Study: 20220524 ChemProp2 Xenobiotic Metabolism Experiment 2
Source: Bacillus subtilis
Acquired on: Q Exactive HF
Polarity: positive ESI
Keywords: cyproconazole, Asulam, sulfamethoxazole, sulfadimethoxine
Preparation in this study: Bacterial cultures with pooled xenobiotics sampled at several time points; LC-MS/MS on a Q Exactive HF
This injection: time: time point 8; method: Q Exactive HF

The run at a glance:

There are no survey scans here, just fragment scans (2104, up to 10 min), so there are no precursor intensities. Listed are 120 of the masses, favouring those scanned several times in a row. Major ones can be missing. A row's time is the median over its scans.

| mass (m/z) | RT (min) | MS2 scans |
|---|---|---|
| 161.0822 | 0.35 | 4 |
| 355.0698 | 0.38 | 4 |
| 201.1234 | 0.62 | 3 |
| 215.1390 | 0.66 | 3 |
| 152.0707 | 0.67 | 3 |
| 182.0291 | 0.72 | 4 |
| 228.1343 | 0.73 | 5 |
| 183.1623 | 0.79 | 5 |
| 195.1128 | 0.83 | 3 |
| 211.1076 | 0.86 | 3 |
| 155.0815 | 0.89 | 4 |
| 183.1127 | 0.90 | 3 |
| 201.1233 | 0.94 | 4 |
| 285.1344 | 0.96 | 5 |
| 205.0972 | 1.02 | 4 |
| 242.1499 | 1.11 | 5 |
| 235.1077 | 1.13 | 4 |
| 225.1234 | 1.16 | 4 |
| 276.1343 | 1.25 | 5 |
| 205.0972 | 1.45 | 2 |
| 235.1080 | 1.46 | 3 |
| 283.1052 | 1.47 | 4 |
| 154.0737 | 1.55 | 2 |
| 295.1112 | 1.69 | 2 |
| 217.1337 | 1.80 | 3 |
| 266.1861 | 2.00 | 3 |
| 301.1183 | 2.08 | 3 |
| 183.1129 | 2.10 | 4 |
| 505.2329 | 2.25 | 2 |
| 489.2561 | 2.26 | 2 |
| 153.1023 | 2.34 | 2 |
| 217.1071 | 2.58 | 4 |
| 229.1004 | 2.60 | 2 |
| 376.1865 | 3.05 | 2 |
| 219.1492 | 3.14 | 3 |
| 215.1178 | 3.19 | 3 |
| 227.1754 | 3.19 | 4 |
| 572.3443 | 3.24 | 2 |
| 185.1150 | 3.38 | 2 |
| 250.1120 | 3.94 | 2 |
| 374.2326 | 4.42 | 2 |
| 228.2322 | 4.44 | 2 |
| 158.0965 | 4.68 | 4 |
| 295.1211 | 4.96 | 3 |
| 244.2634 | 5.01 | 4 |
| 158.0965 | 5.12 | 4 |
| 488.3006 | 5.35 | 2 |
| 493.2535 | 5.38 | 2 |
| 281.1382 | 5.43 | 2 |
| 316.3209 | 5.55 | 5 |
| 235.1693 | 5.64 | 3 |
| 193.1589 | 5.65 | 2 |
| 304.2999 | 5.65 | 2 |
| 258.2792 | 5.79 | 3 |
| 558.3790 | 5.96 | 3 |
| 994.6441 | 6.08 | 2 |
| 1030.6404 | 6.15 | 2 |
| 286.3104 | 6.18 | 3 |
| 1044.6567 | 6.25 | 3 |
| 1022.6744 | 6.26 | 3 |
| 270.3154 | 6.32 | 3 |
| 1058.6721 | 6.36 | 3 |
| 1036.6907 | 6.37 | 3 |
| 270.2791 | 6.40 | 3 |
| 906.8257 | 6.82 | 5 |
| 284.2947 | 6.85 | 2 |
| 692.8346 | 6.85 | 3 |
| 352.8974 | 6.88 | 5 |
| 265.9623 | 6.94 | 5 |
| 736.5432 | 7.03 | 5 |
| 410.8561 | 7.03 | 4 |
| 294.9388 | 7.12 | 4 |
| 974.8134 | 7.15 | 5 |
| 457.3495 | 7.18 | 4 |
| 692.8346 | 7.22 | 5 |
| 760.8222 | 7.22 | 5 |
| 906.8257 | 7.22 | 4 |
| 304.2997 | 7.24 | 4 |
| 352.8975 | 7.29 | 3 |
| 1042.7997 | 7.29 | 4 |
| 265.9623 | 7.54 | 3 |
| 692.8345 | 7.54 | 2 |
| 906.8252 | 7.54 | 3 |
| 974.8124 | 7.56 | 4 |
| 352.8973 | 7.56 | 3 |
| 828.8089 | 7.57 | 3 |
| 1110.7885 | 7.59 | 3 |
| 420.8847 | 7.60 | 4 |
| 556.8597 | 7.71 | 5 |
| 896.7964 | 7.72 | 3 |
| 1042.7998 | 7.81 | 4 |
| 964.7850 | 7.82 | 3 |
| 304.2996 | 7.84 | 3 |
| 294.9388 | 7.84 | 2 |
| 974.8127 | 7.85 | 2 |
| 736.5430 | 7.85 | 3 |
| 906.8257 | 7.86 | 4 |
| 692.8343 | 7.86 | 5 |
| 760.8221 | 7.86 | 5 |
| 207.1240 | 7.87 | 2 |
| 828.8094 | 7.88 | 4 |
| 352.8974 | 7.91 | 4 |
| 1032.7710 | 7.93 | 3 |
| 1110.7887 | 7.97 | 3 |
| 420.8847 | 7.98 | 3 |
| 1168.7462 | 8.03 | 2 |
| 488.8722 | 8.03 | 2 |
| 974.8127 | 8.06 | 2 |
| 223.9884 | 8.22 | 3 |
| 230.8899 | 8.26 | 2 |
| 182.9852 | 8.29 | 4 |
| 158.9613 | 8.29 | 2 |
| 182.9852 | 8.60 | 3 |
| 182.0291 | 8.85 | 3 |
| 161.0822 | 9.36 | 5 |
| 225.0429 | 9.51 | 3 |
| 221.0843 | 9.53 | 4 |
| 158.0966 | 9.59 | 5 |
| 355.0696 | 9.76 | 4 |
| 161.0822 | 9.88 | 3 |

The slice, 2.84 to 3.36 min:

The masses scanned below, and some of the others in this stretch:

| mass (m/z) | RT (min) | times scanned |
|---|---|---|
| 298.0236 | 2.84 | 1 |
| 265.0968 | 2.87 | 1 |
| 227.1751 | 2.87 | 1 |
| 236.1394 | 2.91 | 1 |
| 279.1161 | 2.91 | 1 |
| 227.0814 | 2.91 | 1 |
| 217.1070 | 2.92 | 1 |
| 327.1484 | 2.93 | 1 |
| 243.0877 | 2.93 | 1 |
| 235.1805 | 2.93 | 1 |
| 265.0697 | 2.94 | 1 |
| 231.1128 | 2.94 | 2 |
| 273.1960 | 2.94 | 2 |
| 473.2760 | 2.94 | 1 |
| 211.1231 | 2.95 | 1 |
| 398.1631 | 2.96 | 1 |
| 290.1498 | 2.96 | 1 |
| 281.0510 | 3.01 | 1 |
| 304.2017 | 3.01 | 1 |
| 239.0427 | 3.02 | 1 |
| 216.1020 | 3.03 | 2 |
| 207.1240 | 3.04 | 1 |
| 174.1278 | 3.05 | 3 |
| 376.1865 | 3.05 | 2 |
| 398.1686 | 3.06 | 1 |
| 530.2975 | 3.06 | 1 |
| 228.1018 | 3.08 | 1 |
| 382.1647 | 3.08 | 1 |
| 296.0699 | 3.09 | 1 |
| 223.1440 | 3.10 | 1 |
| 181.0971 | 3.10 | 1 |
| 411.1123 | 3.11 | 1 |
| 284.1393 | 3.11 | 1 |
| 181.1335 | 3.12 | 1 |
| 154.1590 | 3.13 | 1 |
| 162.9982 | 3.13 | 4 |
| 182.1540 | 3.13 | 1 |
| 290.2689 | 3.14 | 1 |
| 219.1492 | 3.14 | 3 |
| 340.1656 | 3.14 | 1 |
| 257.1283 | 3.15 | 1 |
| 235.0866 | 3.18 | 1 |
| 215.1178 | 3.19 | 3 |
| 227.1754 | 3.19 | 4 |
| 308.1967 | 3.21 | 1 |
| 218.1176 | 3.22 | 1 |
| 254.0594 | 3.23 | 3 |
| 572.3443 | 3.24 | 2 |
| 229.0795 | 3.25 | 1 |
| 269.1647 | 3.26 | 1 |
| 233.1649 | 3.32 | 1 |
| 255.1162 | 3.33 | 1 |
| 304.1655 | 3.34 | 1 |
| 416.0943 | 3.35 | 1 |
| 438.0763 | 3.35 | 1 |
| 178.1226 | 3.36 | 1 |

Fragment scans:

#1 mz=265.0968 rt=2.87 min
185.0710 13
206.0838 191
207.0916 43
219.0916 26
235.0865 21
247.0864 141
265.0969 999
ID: Precursor loses H2O to 247.0864, CH2O to 235.0865, CH2O2 to 219.0916. Fragment formulas: 247.0864 C16H11N2O+, 235.0865 C15H11N2O+, 219.0916 C15H11N2+, 207.0916 C14H11N2+. [M+H]+ of C16H12N2O2, probably Perlolyrine, OCc1ccc(-c2nccc3c2[nH]c2ccccc23)o1.
Possible structures for C16H12N2O2 [M+H]+ (probability):
Perlolyrine, OCc1ccc(-c2nccc3c2[nH]c2ccccc23)o1: 74%
not listed: 26%

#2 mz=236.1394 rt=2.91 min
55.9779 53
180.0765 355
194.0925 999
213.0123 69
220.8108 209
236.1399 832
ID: Precursor loses C3H6 to 194.0925, C4H8 to 180.0765. Peaks explained: 194.0925 C9H12N3O2+, 180.0765 C8H10N3O2+. Best ion formula, uncertain: C12H18N3O2+.

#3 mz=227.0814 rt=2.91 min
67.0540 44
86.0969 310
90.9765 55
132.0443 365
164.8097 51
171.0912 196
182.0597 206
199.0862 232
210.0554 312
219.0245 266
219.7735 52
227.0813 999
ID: Assigned product ions: 210.0554 C13H8NO2+, 132.0443 C8H6NO+. Composition C13H11N2O2+; not identified further.

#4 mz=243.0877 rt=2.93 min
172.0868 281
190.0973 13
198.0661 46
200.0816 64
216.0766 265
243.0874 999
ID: The precursor loses CHN (hydrogen cyanide) to 216.0766. [M+H]+ of lumichrome (C12H10N4O2); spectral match. Cc1cc2nc3[nH]c(=O)[nH]c(=O)c3nc2cc1C

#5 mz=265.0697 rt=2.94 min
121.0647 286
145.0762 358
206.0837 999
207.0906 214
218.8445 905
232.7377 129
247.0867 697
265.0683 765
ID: Comes out with scan 4, and together they fit one molecule, C12H10N4O2, as [M+H]+ there and [M+Na]+ here. The ion is then C12H10N4NaO2+.

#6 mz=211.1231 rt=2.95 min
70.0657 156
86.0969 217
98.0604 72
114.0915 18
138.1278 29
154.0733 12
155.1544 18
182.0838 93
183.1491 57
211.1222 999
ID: Ion C14H15N2+, likely [M+H]+ of C14H14N2; structure open.

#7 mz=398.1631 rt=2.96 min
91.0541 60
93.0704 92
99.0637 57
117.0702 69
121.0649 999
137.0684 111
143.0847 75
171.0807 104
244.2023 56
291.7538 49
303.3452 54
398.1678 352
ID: Formula candidates: C19H28NO6S+, score 0.51. Under C19H28NO6S+: fragment formulas: 171.0807 C12H11O+, 121.0649 C8H9O+, 93.0704 C7H9+. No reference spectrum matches.

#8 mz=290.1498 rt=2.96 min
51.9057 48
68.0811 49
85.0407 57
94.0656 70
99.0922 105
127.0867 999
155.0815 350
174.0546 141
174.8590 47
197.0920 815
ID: Assigned ions: 197.0920 C9H13N2O3+, 155.0815 C7H11N2O2+, 127.0867 C6H11N2O+. Ion C15H20N3O3+, likely [M+H]+ of C15H19N3O3; structure open.

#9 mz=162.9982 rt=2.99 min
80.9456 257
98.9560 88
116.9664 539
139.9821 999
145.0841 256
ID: Likely inorganic or metal-containing ion.

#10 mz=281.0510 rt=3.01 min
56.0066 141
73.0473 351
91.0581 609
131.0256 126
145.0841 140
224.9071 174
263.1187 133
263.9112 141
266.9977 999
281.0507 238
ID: Likely siloxane background ion.

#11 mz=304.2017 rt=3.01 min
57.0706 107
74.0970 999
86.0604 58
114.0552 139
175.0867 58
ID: Small ions: 114.0552 C5H8NO2+, 86.0604 C4H8NO+. No confident formula. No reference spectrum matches.

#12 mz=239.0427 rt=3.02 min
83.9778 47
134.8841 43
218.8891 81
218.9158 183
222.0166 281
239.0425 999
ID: Likely inorganic or metal-containing ion.

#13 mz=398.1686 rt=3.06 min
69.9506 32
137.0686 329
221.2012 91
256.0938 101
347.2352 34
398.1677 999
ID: Best ion formula, uncertain: C19H25N3NaO5+.

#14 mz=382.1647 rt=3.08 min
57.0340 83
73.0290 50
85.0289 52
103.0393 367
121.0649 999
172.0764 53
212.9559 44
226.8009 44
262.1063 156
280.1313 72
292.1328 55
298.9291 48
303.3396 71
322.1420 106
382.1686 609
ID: Formula candidates: C22H24NO5+, score 0.94. Under C22H24NO5+: fragments: 292.1328 C19H18NO2+, 121.0649 C8H9O+, 103.0393 C4H7O3+, 57.0340 C3H5O+. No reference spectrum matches.

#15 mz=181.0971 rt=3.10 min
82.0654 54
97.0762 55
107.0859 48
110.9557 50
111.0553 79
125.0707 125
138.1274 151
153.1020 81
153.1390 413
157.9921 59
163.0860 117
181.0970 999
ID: Precursor loses H2O to 163.0860, CO to 153.1020. Fragments: 163.0860 C9H11N2O+, 153.1020 C8H13N2O+, 125.0707 C6H9N2O+. Best ion formula, uncertain: C9H13N2O2+.

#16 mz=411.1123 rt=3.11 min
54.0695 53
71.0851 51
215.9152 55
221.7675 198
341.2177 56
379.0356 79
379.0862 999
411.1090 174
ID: Precursor loses CH4O to 379.0862. Formula candidates: C20H19N4O4S+, score 0.13. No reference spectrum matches.

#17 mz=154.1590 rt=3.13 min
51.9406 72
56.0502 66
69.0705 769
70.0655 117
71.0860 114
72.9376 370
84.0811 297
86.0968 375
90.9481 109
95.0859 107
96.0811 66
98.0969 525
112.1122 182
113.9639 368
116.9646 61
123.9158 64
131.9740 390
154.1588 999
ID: Peaks explained: 112.1122 C7H14N+, 98.0969 C6H12N+, 86.0968 C5H12N+, 84.0811 C5H10N+, 70.0655 C4H8N+, 69.0705 C5H9+. Composition C10H20N+; not identified further.

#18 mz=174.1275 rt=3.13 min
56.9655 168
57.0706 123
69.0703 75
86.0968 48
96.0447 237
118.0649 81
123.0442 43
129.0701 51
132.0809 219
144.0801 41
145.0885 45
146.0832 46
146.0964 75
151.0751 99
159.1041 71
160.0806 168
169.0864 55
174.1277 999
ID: Precursor loses C2H4 to 146.0964, C3H6 to 132.0809, C2H7N to 129.0701, C4H8 to 118.0649. Peaks explained: 146.0964 C10H12N+, 132.0809 C9H10N+, 118.0649 C8H8N+, 57.0706 C4H9+. Composition C12H16N+; not identified further.

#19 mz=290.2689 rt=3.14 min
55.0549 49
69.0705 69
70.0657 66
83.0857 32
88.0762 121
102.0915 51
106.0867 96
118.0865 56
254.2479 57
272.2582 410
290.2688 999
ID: Assigned ions: 272.2582 C16H34NO2+, 254.2479 C16H32NO+, 106.0867 C4H12NO2+, 88.0762 C4H10NO+, 70.0657 C4H8N+, 69.0705 C5H9+. Ion C16H36NO3+, likely [M+H]+ of C16H35NO3; structure open.
Possible structures for C16H35NO3 [M+H]+ (probability):
1-[bis(2-hydroxyethyl)amino]dodecan-2-ol, CCCCCCCCCCC(O)CN(CCO)CCO: 14%
not listed: 86%

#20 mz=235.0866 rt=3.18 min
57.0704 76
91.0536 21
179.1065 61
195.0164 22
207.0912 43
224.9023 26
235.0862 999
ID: Precursor loses CO to 207.0912. Best ion formula, uncertain: C15H11N2O+. This scan alone may not settle the call.

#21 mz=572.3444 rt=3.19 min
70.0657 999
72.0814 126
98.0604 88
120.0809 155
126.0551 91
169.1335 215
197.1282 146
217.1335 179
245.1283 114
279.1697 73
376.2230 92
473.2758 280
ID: Assigned product ions: 473.2758 C25H37N4O5+, 70.0657 C4H8N+. [M+H]+ of C30H45N5O6; a weak lead is CC(C)CC(NC(=O)C(Cc1ccccc1)NC(=O)C1CCCN1C(=O)C1CCCN1C(=O)C(N)C(C)C)C(=O)O or something close to it.

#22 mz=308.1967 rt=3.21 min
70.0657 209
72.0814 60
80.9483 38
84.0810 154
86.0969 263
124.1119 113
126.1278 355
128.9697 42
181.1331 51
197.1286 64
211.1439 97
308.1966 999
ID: Fragments: 126.1278 C8H16N+, 86.0969 C5H12N+. Ion C16H26N3O3+, likely [M+H]+ of C16H25N3O3; structure open.
Possible structures for C16H25N3O3 [M+H]+ (probability):
CC(C)C1C(=O)N2CCCC2C(=O)N2CCCC2C(=O)N1C (in silico): 13%
not listed: 87%

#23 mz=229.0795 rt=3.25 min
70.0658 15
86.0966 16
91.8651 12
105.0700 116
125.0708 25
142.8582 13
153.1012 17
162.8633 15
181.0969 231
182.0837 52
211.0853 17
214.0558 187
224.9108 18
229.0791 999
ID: No confident formula. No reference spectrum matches.

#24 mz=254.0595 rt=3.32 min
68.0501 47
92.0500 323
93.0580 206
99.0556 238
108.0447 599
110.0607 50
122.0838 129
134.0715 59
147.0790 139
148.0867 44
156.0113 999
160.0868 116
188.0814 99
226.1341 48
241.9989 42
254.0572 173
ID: Fragment formulas: 188.0814 C10H10N3O+, 160.0868 C9H10N3+, 156.0113 C6H6NO2S+, 108.0447 C6H6NO+, 99.0556 C4H7N2O+, 92.0500 C6H6N+. Ion C10H12N3O3S+, likely [M+H]+ of C10H11N3O3S; structure open. Likely class: Benzene and substituted derivatives.

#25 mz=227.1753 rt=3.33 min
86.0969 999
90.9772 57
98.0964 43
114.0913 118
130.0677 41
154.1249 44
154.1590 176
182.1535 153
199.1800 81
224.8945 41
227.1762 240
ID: Assigned product ions: 154.1590 C10H20N+, 86.0969 C5H12N+. Ion C12H23N2O2+, likely [M+H]+ of C12H22N2O2; structure open.
Possible structures for C12H22N2O2 [M+H]+ (probability):
Cyclo(L-leucyl-leucyl), CC(C)CC1NC(=O)C(CC(C)C)NC1=O: 51%
Cyclo-(Leu-Ile), CCC(C)C1N=C(O)C(CC(C)C)N=C1O: 4%
not listed: 45%

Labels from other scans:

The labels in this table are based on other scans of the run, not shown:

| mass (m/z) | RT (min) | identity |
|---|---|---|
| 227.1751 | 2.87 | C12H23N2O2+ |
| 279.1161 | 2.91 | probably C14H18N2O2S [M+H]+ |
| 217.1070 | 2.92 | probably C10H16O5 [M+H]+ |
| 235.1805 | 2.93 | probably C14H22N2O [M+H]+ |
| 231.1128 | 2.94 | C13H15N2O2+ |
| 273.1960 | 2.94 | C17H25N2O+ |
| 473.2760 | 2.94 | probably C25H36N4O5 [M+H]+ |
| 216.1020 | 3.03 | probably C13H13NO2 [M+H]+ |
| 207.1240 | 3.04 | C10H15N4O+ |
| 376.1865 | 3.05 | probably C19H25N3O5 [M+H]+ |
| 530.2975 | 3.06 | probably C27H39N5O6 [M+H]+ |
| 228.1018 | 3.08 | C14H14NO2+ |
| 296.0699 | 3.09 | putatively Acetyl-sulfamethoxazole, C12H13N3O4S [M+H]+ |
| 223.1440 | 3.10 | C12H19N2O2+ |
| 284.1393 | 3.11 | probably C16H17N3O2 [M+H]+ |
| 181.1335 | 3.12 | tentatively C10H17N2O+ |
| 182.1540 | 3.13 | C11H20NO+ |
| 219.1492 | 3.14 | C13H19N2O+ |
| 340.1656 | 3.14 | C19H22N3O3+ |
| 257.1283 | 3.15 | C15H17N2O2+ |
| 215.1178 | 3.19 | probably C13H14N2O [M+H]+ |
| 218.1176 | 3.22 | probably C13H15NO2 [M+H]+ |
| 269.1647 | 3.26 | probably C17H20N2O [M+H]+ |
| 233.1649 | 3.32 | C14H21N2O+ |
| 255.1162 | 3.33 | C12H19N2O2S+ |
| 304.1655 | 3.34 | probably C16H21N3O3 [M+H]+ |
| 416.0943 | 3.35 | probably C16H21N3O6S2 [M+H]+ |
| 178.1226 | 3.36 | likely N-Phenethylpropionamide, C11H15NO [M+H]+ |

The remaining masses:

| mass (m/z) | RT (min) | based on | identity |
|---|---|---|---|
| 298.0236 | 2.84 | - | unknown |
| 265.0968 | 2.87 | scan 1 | likely Perlolyrine, C16H12N2O2 [M+H]+ |
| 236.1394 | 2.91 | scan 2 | tentatively C12H18N3O2+ |
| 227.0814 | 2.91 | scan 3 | C13H11N2O2+ |
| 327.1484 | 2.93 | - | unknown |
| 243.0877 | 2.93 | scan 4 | putatively lumichrome, C12H10N4O2 [M+H]+ |
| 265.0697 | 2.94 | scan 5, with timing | probably [M+Na]+ of the molecule that gives 243.0877 (putatively lumichrome) |
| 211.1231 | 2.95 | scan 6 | probably C14H14N2 [M+H]+ |
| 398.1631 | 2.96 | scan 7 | unknown |
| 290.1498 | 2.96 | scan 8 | probably C15H19N3O3 [M+H]+ |
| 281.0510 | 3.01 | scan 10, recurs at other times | probably a siloxane background ion (perhaps background, or a peak's tail) |
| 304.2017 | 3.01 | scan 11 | unknown |
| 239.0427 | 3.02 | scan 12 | probably an inorganic or metal-containing ion |
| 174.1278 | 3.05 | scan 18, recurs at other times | probably C12H16N+ (perhaps background, or a peak's tail) |
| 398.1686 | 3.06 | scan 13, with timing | probably [M+Na]+ of the molecule that gives 376.1865 (C19H25N3O5) |
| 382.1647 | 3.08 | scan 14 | unknown |
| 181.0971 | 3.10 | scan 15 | tentatively C9H13N2O2+ |
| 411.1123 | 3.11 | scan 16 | unknown |
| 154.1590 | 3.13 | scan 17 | C10H20N+ |
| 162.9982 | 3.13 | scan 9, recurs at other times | probably an inorganic or metal-containing ion (perhaps background, or a peak's tail) |
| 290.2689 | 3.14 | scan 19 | probably C16H35NO3 [M+H]+ |
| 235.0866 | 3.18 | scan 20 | tentatively C15H11N2O+ |
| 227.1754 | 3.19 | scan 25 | probably C12H22N2O2 [M+H]+ |
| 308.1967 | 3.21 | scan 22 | probably C16H25N3O3 [M+H]+ |
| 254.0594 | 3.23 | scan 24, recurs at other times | probably C10H11N3O3S [M+H]+ (perhaps background, or a peak's tail) |
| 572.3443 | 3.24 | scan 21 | tentatively CC(C)CC(NC(=O)C(Cc1ccccc1)NC(=O)C1CCCN1C(=O)C1CCCN1C(=O)C(N)C(C)C)C(=O)O or an isomer, C30H45N5O6 [M+H]+ |
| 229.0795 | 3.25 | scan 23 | unknown |
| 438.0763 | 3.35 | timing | probably [M+Na]+ of the molecule that gives 416.0943 (C16H21N3O6S2) |

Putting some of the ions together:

- At 2.93 min, 2 masses probably come from one molecule, putatively lumichrome (C12H10N4O2): 243.0877 [M+H]+ and 265.0697 [M+Na]+.
- At 3.05 min, 2 masses probably come from one molecule, C19H25N3O5: 376.1865 [M+H]+ and 398.1686 [M+Na]+.
- At 3.35 min, 2 masses probably come from one molecule, C16H21N3O6S2: 416.0943 [M+H]+ and 438.0763 [M+Na]+.